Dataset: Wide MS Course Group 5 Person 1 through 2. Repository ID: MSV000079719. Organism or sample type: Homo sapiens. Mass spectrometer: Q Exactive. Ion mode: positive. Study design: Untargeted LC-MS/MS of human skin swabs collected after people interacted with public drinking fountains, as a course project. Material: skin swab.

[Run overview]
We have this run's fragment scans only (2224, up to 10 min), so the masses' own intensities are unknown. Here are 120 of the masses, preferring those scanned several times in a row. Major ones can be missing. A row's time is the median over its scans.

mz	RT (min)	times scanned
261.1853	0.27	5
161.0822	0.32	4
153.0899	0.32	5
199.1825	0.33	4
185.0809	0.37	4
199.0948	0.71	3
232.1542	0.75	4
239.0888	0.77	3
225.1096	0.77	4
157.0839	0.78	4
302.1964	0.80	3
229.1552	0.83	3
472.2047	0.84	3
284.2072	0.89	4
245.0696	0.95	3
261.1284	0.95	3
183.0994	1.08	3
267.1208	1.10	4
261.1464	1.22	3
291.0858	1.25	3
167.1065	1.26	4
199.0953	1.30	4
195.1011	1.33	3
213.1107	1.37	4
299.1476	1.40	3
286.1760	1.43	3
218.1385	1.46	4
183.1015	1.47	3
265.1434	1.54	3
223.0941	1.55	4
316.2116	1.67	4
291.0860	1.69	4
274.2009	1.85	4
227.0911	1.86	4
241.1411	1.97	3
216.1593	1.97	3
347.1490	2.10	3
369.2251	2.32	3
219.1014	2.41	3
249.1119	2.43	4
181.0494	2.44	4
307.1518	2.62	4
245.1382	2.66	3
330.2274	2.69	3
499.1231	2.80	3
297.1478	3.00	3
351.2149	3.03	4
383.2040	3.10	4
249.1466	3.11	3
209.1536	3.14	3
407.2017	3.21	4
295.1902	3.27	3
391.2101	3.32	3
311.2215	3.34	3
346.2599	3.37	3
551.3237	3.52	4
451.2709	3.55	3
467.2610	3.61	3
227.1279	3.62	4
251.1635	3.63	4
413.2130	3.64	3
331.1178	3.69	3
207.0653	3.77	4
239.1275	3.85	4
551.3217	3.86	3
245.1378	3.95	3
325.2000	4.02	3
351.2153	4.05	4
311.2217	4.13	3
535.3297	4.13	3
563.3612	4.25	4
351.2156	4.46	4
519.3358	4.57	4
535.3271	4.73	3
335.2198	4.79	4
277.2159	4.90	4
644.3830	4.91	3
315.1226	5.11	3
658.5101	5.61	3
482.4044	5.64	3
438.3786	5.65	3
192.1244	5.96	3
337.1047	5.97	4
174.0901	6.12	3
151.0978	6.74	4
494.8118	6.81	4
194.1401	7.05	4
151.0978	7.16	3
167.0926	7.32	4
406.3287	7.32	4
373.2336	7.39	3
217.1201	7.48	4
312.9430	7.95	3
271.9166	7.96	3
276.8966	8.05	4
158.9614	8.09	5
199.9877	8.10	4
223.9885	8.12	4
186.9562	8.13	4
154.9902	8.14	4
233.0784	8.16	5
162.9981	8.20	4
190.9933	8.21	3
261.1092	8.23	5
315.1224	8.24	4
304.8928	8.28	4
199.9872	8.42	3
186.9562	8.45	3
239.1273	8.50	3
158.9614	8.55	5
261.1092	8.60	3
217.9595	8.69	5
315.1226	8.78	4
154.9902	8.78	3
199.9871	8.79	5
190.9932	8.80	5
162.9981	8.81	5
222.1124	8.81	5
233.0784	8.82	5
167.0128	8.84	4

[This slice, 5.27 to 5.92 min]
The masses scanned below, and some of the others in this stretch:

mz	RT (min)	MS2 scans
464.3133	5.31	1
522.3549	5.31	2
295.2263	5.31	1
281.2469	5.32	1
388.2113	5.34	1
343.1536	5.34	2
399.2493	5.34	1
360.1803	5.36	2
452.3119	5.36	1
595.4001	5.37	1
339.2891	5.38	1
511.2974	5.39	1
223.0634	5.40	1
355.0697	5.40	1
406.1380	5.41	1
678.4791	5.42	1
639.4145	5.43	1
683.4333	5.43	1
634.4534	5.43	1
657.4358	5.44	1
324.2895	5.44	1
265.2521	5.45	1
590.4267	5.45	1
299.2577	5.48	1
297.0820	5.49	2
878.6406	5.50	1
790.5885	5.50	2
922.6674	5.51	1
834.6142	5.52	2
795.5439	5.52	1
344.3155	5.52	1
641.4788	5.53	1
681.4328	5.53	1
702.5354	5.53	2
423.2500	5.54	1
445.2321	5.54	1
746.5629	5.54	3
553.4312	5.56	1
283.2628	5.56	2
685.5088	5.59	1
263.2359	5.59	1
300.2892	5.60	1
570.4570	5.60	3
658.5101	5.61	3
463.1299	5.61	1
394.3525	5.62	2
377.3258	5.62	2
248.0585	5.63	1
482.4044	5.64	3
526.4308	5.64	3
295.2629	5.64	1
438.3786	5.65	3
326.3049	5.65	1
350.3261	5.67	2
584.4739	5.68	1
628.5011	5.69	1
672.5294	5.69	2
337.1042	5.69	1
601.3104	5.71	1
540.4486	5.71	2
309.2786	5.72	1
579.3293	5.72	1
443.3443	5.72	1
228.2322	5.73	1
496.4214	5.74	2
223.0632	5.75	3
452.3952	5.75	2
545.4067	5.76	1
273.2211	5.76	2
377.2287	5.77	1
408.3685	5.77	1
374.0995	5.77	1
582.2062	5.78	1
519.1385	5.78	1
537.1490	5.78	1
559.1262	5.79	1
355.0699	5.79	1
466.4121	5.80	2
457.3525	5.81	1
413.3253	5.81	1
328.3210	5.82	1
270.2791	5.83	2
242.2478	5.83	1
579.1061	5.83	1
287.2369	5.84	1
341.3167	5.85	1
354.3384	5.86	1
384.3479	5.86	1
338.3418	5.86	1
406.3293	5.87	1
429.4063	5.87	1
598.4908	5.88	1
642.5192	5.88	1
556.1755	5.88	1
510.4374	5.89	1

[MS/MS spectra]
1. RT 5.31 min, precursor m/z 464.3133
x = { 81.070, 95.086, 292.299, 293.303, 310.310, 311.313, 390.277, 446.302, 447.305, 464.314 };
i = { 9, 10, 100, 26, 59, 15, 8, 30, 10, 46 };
Likely formula C23H46NO6P ([M+H]+, ion C23H47NO6P+). (p = 0.96). Likely class: Glycerophospholipids.
Peak assignments: 464.314 C23H47NO6P+ (precursor) | 446.302 C23H45NO5P+ | 390.277 C20H41NO4P+ | 310.310 C20H40NO+ | 292.299 C20H38N+ | 95.086 C7H11+ | 81.070 C6H9+
Candidates for C23H46NO6P [M+H]+, with the chance of each: CCCCCC=CCC=CCCCCCCCCNCCOP(=O)(O)OCC(O)CO (in silico): 0.13 | none of these: 0.87

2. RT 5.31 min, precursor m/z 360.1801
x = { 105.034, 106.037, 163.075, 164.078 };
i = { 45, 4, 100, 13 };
Tentatively Di(propylene glycol) dibenzoate, CC(COCC(C)OC(=O)c1ccccc1)OC(=O)c1ccccc1 (C20H22O5, [M+NH4]+). (p = 0.63). Likely class: Benzene and substituted derivatives.
Peak assignments: 163.075 C10H11O2+ | 105.034 C7H5O+
Candidates for C20H22O5 [M+NH4]+, with the chance of each: Di(propylene glycol) dibenzoate, CC(COCC(C)OC(=O)c1ccccc1)OC(=O)c1ccccc1: 0.63 | 2-(2-benzoyloxypropoxy)propyl benzoate, CC(COC(=O)c1ccccc1)OCC(C)OC(=O)c1ccccc1: 0.14 | 2-(1-benzoyloxypropan-2-yloxy)propyl benzoate, CC(COC(=O)c1ccccc1)OC(C)COC(=O)c1ccccc1: 0.06 | 3-(3-benzoyloxypropoxy)propyl benzoate, O=C(OCCCOCCCOC(=O)c1ccccc1)c1ccccc1: 0.04 | none of these: 0.13

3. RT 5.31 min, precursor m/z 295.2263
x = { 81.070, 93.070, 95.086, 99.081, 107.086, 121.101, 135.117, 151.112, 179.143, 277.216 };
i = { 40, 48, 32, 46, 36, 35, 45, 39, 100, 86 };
FA 18:3;O, C18H30O3, [M+H]+ (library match). Only the carbons, unsaturation and extra oxygens of the chain are known.
Peak assignments: 277.216 C18H29O2+ | 179.143 C12H19O+ | 151.112 C10H15O+ | 135.117 C10H15+ | 107.086 C8H11+ | 99.081 C6H11O+ | 95.086 C7H11+ | 93.070 C7H9+ | 81.070 C6H9+

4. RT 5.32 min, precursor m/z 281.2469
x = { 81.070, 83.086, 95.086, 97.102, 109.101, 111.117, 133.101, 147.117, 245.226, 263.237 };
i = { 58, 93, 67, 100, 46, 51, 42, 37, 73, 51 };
Ion formula C18H33O2+; adduct and structure open. (p = 1.00). Likely class: Fatty Acyls.
Peak assignments: 263.237 C18H31O+ | 245.226 C18H29+ | 147.117 C11H15+ | 133.101 C10H13+ | 111.117 C8H15+ | 109.101 C8H13+ | 97.102 C7H13+ | 95.086 C7H11+ | 83.086 C6H11+ | 81.070 C6H9+

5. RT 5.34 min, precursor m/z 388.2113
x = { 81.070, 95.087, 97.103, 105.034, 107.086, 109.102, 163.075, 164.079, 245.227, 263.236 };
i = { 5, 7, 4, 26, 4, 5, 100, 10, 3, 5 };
Ion formula C22H30NO5+; adduct and structure open. (p = 0.98).
Peak assignments: 163.075 C10H11O2+ | 109.102 C8H13+ | 105.034 C7H5O+ | 81.070 C6H9+

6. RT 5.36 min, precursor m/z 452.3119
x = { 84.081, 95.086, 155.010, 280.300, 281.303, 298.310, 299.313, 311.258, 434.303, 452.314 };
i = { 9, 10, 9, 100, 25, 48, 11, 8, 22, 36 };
A weak lead: LPE O-17:1, C22H46NO6P, [M+H]+. (p = 0.60).
Peak assignments: 452.314 C22H47NO6P+ (precursor) | 434.303 C22H45NO5P+ | 311.258 C19H35O3+ | 298.310 C19H40NO+ | 280.300 C19H38N+ | 155.010 C3H8O5P+ | 95.086 C7H11+ | 84.081 C5H10N+

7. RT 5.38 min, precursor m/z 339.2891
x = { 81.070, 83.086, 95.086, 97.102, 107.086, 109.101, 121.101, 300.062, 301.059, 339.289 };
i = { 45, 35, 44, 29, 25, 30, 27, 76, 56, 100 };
Ion formula C21H39O3+; adduct and structure open. (p = 1.00).
Peak assignments: 339.289 C21H39O3+ (precursor) | 109.101 C8H13+ | 107.086 C8H11+ | 97.102 C7H13+ | 95.086 C7H11+ | 83.086 C6H11+ | 81.070 C6H9+
Candidates for C21H38O3 [M+H]+, with the chance of each: Glycidyl oleate, CCCCCCCCC=CCCCCCCCC(=O)OCC1CO1: 0.16 | 3-hydroxyprop-2-enyl octadec-9-enoate, CCCCCCCCC=CCCCCCCCC(=O)OCC=CO: 0.03 | none of these: 0.81

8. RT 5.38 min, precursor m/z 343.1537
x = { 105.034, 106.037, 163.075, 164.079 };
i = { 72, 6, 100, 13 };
Elutes with scan 2, and the two masses fit one molecule, C20H22O5, as [M+NH4]+ there and [M+H]+ here. Tentatively Di(propylene glycol) dibenzoate, CC(COCC(C)OC(=O)c1ccccc1)OC(=O)c1ccccc1 (C20H22O5, [M+H]+). (p = 0.61). Likely class: Benzene and substituted derivatives.
Peak assignments: 163.075 C10H11O2+ | 105.034 C7H5O+
Candidates for C20H22O5 [M+H]+, with the chance of each: Di(propylene glycol) dibenzoate, CC(COCC(C)OC(=O)c1ccccc1)OC(=O)c1ccccc1: 0.61 | 2-(2-benzoyloxypropoxy)propyl benzoate, CC(COC(=O)c1ccccc1)OCC(C)OC(=O)c1ccccc1: 0.11 | 3-(3-benzoyloxypropoxy)propyl benzoate, O=C(OCCCOCCCOC(=O)c1ccccc1)c1ccccc1: 0.10 | 2-(1-benzoyloxypropan-2-yloxy)propyl benzoate, CC(COC(=O)c1ccccc1)OC(C)COC(=O)c1ccccc1: 0.09 | none of these: 0.09

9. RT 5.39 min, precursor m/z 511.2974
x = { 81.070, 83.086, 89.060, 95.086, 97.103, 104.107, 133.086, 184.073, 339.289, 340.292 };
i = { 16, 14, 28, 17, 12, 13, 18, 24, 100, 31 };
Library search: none. No confident formula. Low-mass fragments fit 133.086 C6H13O3+, 104.107 C5H14NO+, 95.086 C7H11+, 89.060 C4H9O2+, 83.086 C6H11+, 81.070 C6H9+. Possible markers: 133.086 (polyethylene glycol unit), 89.060 (polyethylene glycol unit).

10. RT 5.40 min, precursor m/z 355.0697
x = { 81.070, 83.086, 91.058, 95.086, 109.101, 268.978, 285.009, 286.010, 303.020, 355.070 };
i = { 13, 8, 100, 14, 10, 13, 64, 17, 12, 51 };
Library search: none. No confident formula. Low-mass fragments fit 109.101 C8H13+, 95.086 C7H11+, 83.086 C6H11+, 81.070 C6H9+.

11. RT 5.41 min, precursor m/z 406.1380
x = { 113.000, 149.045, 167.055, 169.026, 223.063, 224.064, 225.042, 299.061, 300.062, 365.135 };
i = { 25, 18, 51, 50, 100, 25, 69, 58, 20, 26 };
Likely siloxane background ion. (p = 0.95)

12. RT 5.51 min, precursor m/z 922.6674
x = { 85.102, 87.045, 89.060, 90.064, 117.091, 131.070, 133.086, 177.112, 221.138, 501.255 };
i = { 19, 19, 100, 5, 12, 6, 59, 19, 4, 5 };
Likely formula C45H92O17 ([M+NH4]+, ion C45H96NO17+). (p = 0.85). Likely class: Organooxygen compounds.
Peak assignments: 501.255 C21H41O13+ | 221.138 C10H21O5+ | 177.112 C8H17O4+ | 133.086 C6H13O3+ | 131.070 C6H11O3+ | 117.091 C6H13O2+ | 89.060 C4H9O2+ | 87.045 C4H7O2+ | 85.102 C6H13+
Candidates for C45H92O17 [M+NH4]+, with the chance of each: CCCCCCCCCCCCCOCCOCCOCCOCCOCCOCCOCCOCCOCCOCCOCCOCCOCCOCCOCCOCCO: 0.41 | CC(C)CCCCCCCCCCOCCOCCOCCOCCOCCOCCOCCOCCOCCOCCOCCOCCOCCOCCOCCOCCO: 0.03 | none of these: 0.56

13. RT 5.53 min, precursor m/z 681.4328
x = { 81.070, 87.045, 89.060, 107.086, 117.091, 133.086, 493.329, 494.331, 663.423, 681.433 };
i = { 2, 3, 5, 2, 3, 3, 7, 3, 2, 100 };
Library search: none. Ranked ion formulas (unconfirmed): C36H61N2O10+, score 0.28. Precursor loses H2O to 663.423. Low-mass fragments fit 117.091 C6H13O2+, 107.086 C8H11+, 89.060 C4H9O2+, 87.045 C4H7O2+, 81.070 C6H9+. Possible markers: 89.060 (polyethylene glycol unit).

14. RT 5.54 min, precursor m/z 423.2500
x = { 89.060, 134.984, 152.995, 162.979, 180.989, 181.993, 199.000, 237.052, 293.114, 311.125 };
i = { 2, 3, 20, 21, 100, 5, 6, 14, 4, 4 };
[M+H]+ of C20H39O7P, probably dibutyl 2-dibutoxyphosphorylbutanedioate, CCCCOC(=O)CC(C(=O)OCCCC)P(=O)(OCCCC)OCCCC. (p = 0.75).
Peak assignments: 311.125 C12H24O7P+ | 237.052 C8H14O6P+ | 199.000 C4H8O7P+ | 180.989 C4H6O6P+ | 162.979 C4H4O5P+ | 152.995 C3H6O5P+
Candidates for C20H39O7P [M+H]+, with the chance of each: dibutyl 2-dibutoxyphosphorylbutanedioate, CCCCOC(=O)CC(C(=O)OCCCC)P(=O)(OCCCC)OCCCC: 0.75 | none of these: 0.25

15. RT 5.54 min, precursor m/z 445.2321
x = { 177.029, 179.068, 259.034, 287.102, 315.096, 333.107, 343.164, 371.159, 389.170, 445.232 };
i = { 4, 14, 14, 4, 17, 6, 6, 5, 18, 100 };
Comes out with scan 14, and the two masses fit one molecule, C20H39O7P, as [M+H]+ there and [M+Na]+ here. Tentatively dibutyl 2-dibutoxyphosphorylbutanedioate, CCCCOC(=O)CC(C(=O)OCCCC)P(=O)(OCCCC)OCCCC (C20H39O7P, [M+Na]+). (p = 0.53). Likely class: Organic phosphonic acids and derivatives.
Peak assignments: 445.232 C20H39NaO7P+ (precursor) | 389.170 C16H31NaO7P+ | 371.159 C16H29NaO6P+ | 343.164 C15H29NaO5P+ | 333.107 C12H23NaO7P+ | 315.096 C12H21NaO6P+ | 287.102 C11H21NaO5P+ | 259.034 C8H13NaO6P+ | 179.068 C8H12NaO3+ | 177.029 C4H11NaO4P+
Candidates for C20H39O7P [M+Na]+, with the chance of each: dibutyl 2-dibutoxyphosphorylbutanedioate, CCCCOC(=O)CC(C(=O)OCCCC)P(=O)(OCCCC)OCCCC: 0.53 | CC(C)COC(=O)CC(C(=O)OCC(C)C)P(=O)(OCC(C)C)OCC(C)C (in silico): 0.06 | none of these: 0.41

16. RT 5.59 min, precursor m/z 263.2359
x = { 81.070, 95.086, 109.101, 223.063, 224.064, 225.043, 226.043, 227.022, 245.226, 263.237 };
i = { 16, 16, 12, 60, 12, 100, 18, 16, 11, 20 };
Ion formula C18H31O+; adduct and structure open. Possibly formed in the source. Much of the strong signal is not assigned to this ion.

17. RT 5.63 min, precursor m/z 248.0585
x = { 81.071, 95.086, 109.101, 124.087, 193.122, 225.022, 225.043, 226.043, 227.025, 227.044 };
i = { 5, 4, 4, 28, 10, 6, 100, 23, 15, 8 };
Likely siloxane background ion. (p = 0.95)

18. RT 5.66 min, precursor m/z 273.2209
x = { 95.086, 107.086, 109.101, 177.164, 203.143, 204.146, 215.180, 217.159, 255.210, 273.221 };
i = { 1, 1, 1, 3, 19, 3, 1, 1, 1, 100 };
Likely formula C19H28O ([M+H]+, ion C19H29O+). (p = 0.92).
Peak assignments: 273.221 C19H29O+ (precursor) | 255.210 C19H27+ | 217.159 C15H21O+ | 215.180 C16H23+ | 203.143 C14H19O+ | 177.164 C13H21+ | 109.101 C8H13+ | 107.086 C8H11+ | 95.086 C7H11+

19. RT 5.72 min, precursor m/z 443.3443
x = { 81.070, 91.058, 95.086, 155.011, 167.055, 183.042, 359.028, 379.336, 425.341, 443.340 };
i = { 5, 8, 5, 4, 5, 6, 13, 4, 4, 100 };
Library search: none. No confident formula. Low-mass fragments fit 95.086 C7H11+, 81.070 C6H9+.

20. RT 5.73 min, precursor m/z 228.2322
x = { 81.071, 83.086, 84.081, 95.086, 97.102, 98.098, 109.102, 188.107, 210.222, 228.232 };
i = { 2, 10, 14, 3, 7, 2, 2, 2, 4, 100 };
Likely formula C14H29NO ([M+H]+, ion C14H30NO+). (p = 0.98).
Peak assignments: 228.232 C14H30NO+ (precursor) | 210.222 C14H28N+ | 109.102 C8H13+ | 97.102 C7H13+ | 95.086 C7H11+ | 84.081 C5H10N+ | 83.086 C6H11+ | 81.071 C6H9+
Candidates for C14H29NO [M+H]+, with the chance of each: N-tetradecylidenehydroxylamine, CCCCCCCCCCCCCC=NO: 0.19 | none of these: 0.81

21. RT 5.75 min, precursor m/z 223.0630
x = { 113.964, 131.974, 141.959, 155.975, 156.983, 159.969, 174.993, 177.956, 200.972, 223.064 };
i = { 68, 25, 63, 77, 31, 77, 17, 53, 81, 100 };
Likely inorganic or metal-containing ion. (p = 0.80)

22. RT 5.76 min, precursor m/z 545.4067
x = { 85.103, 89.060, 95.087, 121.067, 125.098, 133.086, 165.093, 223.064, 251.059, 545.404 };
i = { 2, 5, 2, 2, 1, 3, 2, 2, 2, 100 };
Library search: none. No confident formula. Low-mass fragments fit 89.060 C4H9O2+. Possible markers: 89.060 (polyethylene glycol unit).

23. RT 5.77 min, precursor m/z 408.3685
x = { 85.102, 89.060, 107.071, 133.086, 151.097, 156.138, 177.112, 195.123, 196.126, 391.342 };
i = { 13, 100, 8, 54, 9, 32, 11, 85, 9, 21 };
Ion formula C22H50NO5+; adduct and structure open. (p = 0.99). Likely class: Organooxygen compounds.
Peak assignments: 391.342 C22H47O5+ | 195.123 C8H19O5+ | 156.138 C9H18NO+ | 151.097 C6H15O4+ | 107.071 C4H11O3+ | 85.102 C6H13+

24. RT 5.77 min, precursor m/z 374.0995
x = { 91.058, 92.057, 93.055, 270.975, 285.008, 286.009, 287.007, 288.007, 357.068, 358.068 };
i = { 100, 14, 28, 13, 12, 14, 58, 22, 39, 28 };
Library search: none. No confident formula. Low-mass fragments fit 93.055 C3H9O3+.

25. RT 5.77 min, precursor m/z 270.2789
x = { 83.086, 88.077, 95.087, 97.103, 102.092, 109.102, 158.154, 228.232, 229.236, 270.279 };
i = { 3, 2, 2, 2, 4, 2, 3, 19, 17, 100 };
Likely formula C17H35NO ([M+H]+, ion C17H36NO+). (p = 0.90).
Peak assignments: 270.279 C17H36NO+ (precursor) | 228.232 C14H30NO+ | 158.154 C9H20NO+ | 109.102 C8H13+ | 102.092 C5H12NO+ | 83.086 C6H11+
Candidates for C17H35NO [M+H]+, with the chance of each: N-octylnonanamide, CCCCCCCCNC(=O)CCCCCCCC: 0.11 | none of these: 0.89

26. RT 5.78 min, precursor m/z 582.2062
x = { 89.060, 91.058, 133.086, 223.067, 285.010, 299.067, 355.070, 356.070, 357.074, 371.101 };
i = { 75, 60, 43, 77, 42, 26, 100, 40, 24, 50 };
Likely siloxane background ion. (p = 0.95)

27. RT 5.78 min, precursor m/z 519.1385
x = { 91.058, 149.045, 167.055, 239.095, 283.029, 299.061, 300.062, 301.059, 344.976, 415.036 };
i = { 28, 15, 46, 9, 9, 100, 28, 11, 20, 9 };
Likely siloxane background ion. (p = 0.95)

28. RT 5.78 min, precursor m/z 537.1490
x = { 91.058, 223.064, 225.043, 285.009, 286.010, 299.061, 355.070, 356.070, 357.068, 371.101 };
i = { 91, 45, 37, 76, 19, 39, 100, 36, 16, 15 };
Likely siloxane background ion. (p = 0.95)

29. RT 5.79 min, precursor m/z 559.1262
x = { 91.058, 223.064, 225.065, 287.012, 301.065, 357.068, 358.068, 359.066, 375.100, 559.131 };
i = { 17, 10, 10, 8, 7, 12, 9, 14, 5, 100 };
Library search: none. No confident formula.

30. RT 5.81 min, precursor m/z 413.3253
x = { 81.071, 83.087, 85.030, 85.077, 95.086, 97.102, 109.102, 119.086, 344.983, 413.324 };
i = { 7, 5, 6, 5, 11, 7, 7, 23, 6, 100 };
Best ion formula, uncertain: C22H46NaO5+. Another ion of the same compound would help confirm this.

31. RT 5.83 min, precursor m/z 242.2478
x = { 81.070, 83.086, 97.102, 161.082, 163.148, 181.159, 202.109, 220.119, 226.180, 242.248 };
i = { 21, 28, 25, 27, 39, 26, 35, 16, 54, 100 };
Best ion formula, uncertain: C15H32NO+.

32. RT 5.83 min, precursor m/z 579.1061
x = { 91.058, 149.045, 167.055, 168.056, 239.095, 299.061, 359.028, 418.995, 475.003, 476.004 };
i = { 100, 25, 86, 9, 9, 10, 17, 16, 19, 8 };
Likely siloxane background ion. (p = 0.95)

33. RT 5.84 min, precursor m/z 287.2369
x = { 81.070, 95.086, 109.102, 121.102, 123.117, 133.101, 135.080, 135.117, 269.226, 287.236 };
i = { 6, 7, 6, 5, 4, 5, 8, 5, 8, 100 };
Ion formula C20H31O+; adduct and structure open.

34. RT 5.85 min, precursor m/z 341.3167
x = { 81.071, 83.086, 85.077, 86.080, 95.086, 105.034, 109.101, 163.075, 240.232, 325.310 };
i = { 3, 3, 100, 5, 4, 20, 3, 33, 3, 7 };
Likely formula C20H40N2O2 ([M+H]+, ion C20H41N2O2+). (p = 0.92).
Peak assignments: 105.034 C7H5O+ | 85.077 C4H9N2+
Candidates for C20H40N2O2 [M+H]+, with the chance of each: CCCCCCCCCCCCCCCC(=O)NCCCC(N)=O (in silico): 0.16 | none of these: 0.84

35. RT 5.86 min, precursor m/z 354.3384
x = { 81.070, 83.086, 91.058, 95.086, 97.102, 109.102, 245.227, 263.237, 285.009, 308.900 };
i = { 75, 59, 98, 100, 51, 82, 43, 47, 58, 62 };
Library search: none. No confident formula. Low-mass fragments fit 109.102 C8H13+, 97.102 C7H13+, 95.086 C7H11+, 83.086 C6H11+, 81.070 C6H9+.

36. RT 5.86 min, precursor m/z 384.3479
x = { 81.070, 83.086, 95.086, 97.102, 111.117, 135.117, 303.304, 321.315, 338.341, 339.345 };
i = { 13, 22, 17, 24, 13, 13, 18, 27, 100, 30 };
Likely formula C23H45NO3 ([M+H]+, ion C23H46NO3+). (p = 0.96).
Peak assignments: 338.341 C22H44NO+ | 321.315 C22H41O+ | 303.304 C22H39+ | 135.117 C10H15+ | 111.117 C8H15+ | 97.102 C7H13+ | 95.086 C7H11+ | 83.086 C6H11+ | 81.070 C6H9+
Candidates for C23H45NO3 [M+H]+, with the chance of each: 23-amino-23-oxotricosanoic acid, NC(=O)CCCCCCCCCCCCCCCCCCCCCC(=O)O: 0.09 | 2-amino-8-oxotricosanoic acid, CCCCCCCCCCCCCCCC(=O)CCCCCC(N)C(=O)O: 0.05 | none of these: 0.86

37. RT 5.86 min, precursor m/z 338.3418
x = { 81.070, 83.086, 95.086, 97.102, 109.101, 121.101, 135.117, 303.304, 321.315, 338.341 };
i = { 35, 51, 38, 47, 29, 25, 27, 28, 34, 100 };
Ion formula C22H44NO+; adduct and structure open. (p = 1.00).
Peak assignments: 338.341 C22H44NO+ (precursor) | 321.315 C22H41O+ | 303.304 C22H39+ | 135.117 C10H15+ | 109.101 C8H13+ | 97.102 C7H13+ | 95.086 C7H11+ | 83.086 C6H11+ | 81.070 C6H9+

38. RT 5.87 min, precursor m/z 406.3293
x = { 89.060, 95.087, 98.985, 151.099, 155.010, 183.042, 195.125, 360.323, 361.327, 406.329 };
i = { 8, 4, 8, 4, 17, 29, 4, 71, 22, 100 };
Appears at about the same time as scan 36, and together they fit one molecule, C23H45NO3, as [M+H]+ there and [M+Na]+ here. So this ion is probably C23H45NNaO3+.
Peak assignments: 406.329 C23H45NNaO3+ (precursor) | 360.323 C22H43NNaO+

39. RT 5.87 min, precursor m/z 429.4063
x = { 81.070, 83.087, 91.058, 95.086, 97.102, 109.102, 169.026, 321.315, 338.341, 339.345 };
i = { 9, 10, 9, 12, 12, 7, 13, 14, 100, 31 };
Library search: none. No confident formula. Low-mass fragments fit 109.102 C8H13+, 97.102 C7H13+, 95.086 C7H11+, 81.070 C6H9+.

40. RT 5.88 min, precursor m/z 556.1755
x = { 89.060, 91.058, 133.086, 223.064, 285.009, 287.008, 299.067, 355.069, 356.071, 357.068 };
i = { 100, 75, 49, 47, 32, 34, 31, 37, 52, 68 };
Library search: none. No confident formula. Low-mass fragments fit 133.086 C6H13O3+, 89.060 C4H9O2+. Possible markers: 133.086 (polyethylene glycol unit), 89.060 (polyethylene glycol unit).

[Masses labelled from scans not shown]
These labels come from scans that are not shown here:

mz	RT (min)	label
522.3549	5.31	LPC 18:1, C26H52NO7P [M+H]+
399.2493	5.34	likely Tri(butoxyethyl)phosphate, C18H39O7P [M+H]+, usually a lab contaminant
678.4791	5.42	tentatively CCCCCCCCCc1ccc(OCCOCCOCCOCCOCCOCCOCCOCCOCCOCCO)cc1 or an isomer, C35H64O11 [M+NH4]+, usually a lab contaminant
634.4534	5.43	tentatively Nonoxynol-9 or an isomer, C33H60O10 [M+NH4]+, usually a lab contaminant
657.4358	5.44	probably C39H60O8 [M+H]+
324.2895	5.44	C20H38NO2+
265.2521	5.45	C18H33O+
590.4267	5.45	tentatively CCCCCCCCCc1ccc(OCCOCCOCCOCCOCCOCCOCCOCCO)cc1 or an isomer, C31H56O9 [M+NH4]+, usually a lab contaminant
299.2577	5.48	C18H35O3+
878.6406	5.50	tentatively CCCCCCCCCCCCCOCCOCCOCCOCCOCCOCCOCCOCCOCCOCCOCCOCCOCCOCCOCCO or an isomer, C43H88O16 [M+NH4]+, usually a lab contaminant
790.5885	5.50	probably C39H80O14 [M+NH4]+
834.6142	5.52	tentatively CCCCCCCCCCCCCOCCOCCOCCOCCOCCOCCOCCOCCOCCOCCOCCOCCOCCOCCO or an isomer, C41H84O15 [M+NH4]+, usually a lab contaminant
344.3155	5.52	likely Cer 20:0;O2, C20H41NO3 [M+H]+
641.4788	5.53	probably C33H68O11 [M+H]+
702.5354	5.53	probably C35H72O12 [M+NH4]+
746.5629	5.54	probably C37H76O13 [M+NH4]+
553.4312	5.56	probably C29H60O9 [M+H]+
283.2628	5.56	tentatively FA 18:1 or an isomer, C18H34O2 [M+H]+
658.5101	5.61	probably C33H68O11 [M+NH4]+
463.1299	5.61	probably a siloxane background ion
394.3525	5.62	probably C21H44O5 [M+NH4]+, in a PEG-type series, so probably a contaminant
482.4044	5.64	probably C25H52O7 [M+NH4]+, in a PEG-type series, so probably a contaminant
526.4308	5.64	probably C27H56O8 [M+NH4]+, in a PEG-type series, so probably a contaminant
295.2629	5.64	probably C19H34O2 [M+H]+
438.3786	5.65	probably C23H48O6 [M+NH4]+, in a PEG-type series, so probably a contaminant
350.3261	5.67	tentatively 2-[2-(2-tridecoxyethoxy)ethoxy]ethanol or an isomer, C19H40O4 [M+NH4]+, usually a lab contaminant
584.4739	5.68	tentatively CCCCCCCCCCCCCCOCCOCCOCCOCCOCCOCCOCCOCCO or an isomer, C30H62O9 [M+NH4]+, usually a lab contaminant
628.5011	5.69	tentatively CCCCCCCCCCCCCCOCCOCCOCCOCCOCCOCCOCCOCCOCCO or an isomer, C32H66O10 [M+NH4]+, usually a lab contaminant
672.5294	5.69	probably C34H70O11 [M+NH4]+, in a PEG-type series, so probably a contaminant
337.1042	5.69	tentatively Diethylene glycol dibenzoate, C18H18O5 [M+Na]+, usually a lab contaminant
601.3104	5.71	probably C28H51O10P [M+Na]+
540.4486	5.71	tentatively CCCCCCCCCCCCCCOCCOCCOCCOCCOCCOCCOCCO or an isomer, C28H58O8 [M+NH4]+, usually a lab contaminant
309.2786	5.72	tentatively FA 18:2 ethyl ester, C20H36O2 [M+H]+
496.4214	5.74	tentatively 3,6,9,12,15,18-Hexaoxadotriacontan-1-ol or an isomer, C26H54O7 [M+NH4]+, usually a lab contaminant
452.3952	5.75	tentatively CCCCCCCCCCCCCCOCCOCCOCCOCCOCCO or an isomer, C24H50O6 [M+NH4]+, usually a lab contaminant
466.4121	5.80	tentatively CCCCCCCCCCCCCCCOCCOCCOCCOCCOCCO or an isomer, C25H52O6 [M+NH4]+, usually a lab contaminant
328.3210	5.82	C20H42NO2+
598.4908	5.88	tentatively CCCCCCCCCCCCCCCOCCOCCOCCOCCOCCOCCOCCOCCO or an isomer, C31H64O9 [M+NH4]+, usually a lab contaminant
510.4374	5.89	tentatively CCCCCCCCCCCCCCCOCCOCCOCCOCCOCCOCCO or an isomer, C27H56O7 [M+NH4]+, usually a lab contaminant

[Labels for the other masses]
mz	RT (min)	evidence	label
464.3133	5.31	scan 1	probably C23H46NO6P [M+H]+
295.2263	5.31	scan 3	putatively FA 18:3;O, C18H30O3 [M+H]+
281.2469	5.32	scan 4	C18H33O2+
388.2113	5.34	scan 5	C22H30NO5+
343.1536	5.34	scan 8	tentatively Di(propylene glycol) dibenzoate, C20H22O5 [M+H]+, usually a lab contaminant
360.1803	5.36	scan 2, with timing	probably [M+NH4]+ of the molecule that gives 343.1536 (tentatively Di(propylene glycol) dibenzoate), usually a lab contaminant
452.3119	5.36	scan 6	tentatively LPE O-17:1, C22H46NO6P [M+H]+
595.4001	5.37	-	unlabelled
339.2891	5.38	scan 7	C21H39O3+
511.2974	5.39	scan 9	unlabelled
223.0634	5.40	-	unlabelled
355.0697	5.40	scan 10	unlabelled
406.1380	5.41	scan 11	probably a siloxane background ion
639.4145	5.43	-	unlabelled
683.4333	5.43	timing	probably [M+Na]+ of the molecule that gives 678.4791 (C35H64O11), usually a lab contaminant
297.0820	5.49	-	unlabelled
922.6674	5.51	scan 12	probably C45H92O17 [M+NH4]+
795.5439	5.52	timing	probably [M+Na]+ of the molecule that gives 790.5885 (C39H80O14)
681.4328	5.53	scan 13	unlabelled
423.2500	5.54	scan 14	likely dibutyl 2-dibutoxyphosphorylbutanedioate, C20H39O7P [M+H]+, usually a lab contaminant
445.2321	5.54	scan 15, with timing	probably [M+Na]+ of the molecule that gives 423.2500 (likely dibutyl 2-dibutoxyphosphorylbutanedioate), usually a lab contaminant
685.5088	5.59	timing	probably [M+H]+ of the molecule that gives 702.5354 (C35H72O12)
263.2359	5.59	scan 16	probably C18H31O+ (the spectrum may be mixed)
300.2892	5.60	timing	probably [M+NH4]+ of the molecule that gives 283.2628 (tentatively FA 18:1 or an isomer)
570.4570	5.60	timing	probably [M+NH4]+ of the molecule that gives 553.4312 (C29H60O9)
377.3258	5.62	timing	probably [M+H]+ of the molecule that gives 394.3525 (C21H44O5), in a PEG-type series, so probably a contaminant
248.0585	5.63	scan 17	probably a siloxane background ion
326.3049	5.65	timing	probably [M+NH4]+ of the molecule that gives 309.2786 (tentatively FA 18:2 ethyl ester)
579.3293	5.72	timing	probably [M+H]+ of the molecule that gives 601.3104 (C28H51O10P)
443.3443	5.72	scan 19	unlabelled
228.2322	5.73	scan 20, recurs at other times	probably C14H29NO [M+H]+ (perhaps background, or a peak's tail)
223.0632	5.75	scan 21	probably an inorganic or metal-containing ion
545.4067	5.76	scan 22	unlabelled
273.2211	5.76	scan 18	probably C19H28O [M+H]+
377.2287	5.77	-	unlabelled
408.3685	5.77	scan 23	C22H50NO5+, in a PEG-type series, so probably a contaminant
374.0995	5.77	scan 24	unlabelled
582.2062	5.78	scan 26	probably a siloxane background ion
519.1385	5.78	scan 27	probably a siloxane background ion
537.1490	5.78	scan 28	probably a siloxane background ion
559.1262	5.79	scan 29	unlabelled
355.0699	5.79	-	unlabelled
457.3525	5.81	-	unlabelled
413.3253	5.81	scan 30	tentatively C22H46NaO5+
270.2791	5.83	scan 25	probably C17H35NO [M+H]+
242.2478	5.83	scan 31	tentatively C15H32NO+
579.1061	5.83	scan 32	probably a siloxane background ion
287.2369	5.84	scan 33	probably C20H31O+
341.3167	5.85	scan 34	probably C20H40N2O2 [M+H]+
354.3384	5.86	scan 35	unlabelled
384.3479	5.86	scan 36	probably C23H45NO3 [M+H]+
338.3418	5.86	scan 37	C22H44NO+
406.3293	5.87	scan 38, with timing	probably [M+Na]+ of the molecule that gives 384.3479 (C23H45NO3)
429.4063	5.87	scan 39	unlabelled
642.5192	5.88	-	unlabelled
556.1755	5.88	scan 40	unlabelled

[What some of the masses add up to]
- At 5.34 min, 2 masses probably come from one molecule, tentatively Di(propylene glycol) dibenzoate (C20H22O5), usually a lab contaminant: 343.1536 [M+H]+ and 360.1803 [M+NH4]+.
- At 5.42 min, 2 masses probably come from one molecule, tentatively CCCCCCCCCc1ccc(OCCOCCOCCOCCOCCOCCOCCOCCOCCOCCO)cc1 or an isomer (C35H64O11), usually a lab contaminant: 678.4791 [M+NH4]+ and 683.4333 [M+Na]+.
- At 5.50 min, 2 masses probably come from one molecule, C39H80O14: 790.5885 [M+NH4]+ and 795.5439 [M+Na]+.
- At 5.53 min, 2 masses probably come from one molecule, C35H72O12: 702.5354 [M+NH4]+ and 685.5088 [M+H]+.
- At 5.54 min, 2 masses probably come from one molecule, likely dibutyl 2-dibutoxyphosphorylbutanedioate (C20H39O7P), usually a lab contaminant: 423.2500 [M+H]+ and 445.2321 [M+Na]+.
- At 5.56 min, 2 masses probably come from one molecule, C29H60O9: 553.4312 [M+H]+ and 570.4570 [M+NH4]+.
- At 5.56 min, 2 masses probably come from one molecule, tentatively FA 18:1 or an isomer (C18H34O2): 283.2628 [M+H]+ and 300.2892 [M+NH4]+.
- At 5.62 min, 2 masses probably come from one molecule, C21H44O5, in a PEG-type series, so probably a contaminant: 394.3525 [M+NH4]+ and 377.3258 [M+H]+.
- At 5.71 min, 2 masses probably come from one molecule, C28H51O10P: 601.3104 [M+Na]+ and 579.3293 [M+H]+.
- At 5.72 min, 2 masses probably come from one molecule, tentatively FA 18:2 ethyl ester (C20H36O2): 309.2786 [M+H]+ and 326.3049 [M+NH4]+.
- At 5.86 min, 2 masses probably come from one molecule, C23H45NO3: 384.3479 [M+H]+ and 406.3293 [M+Na]+.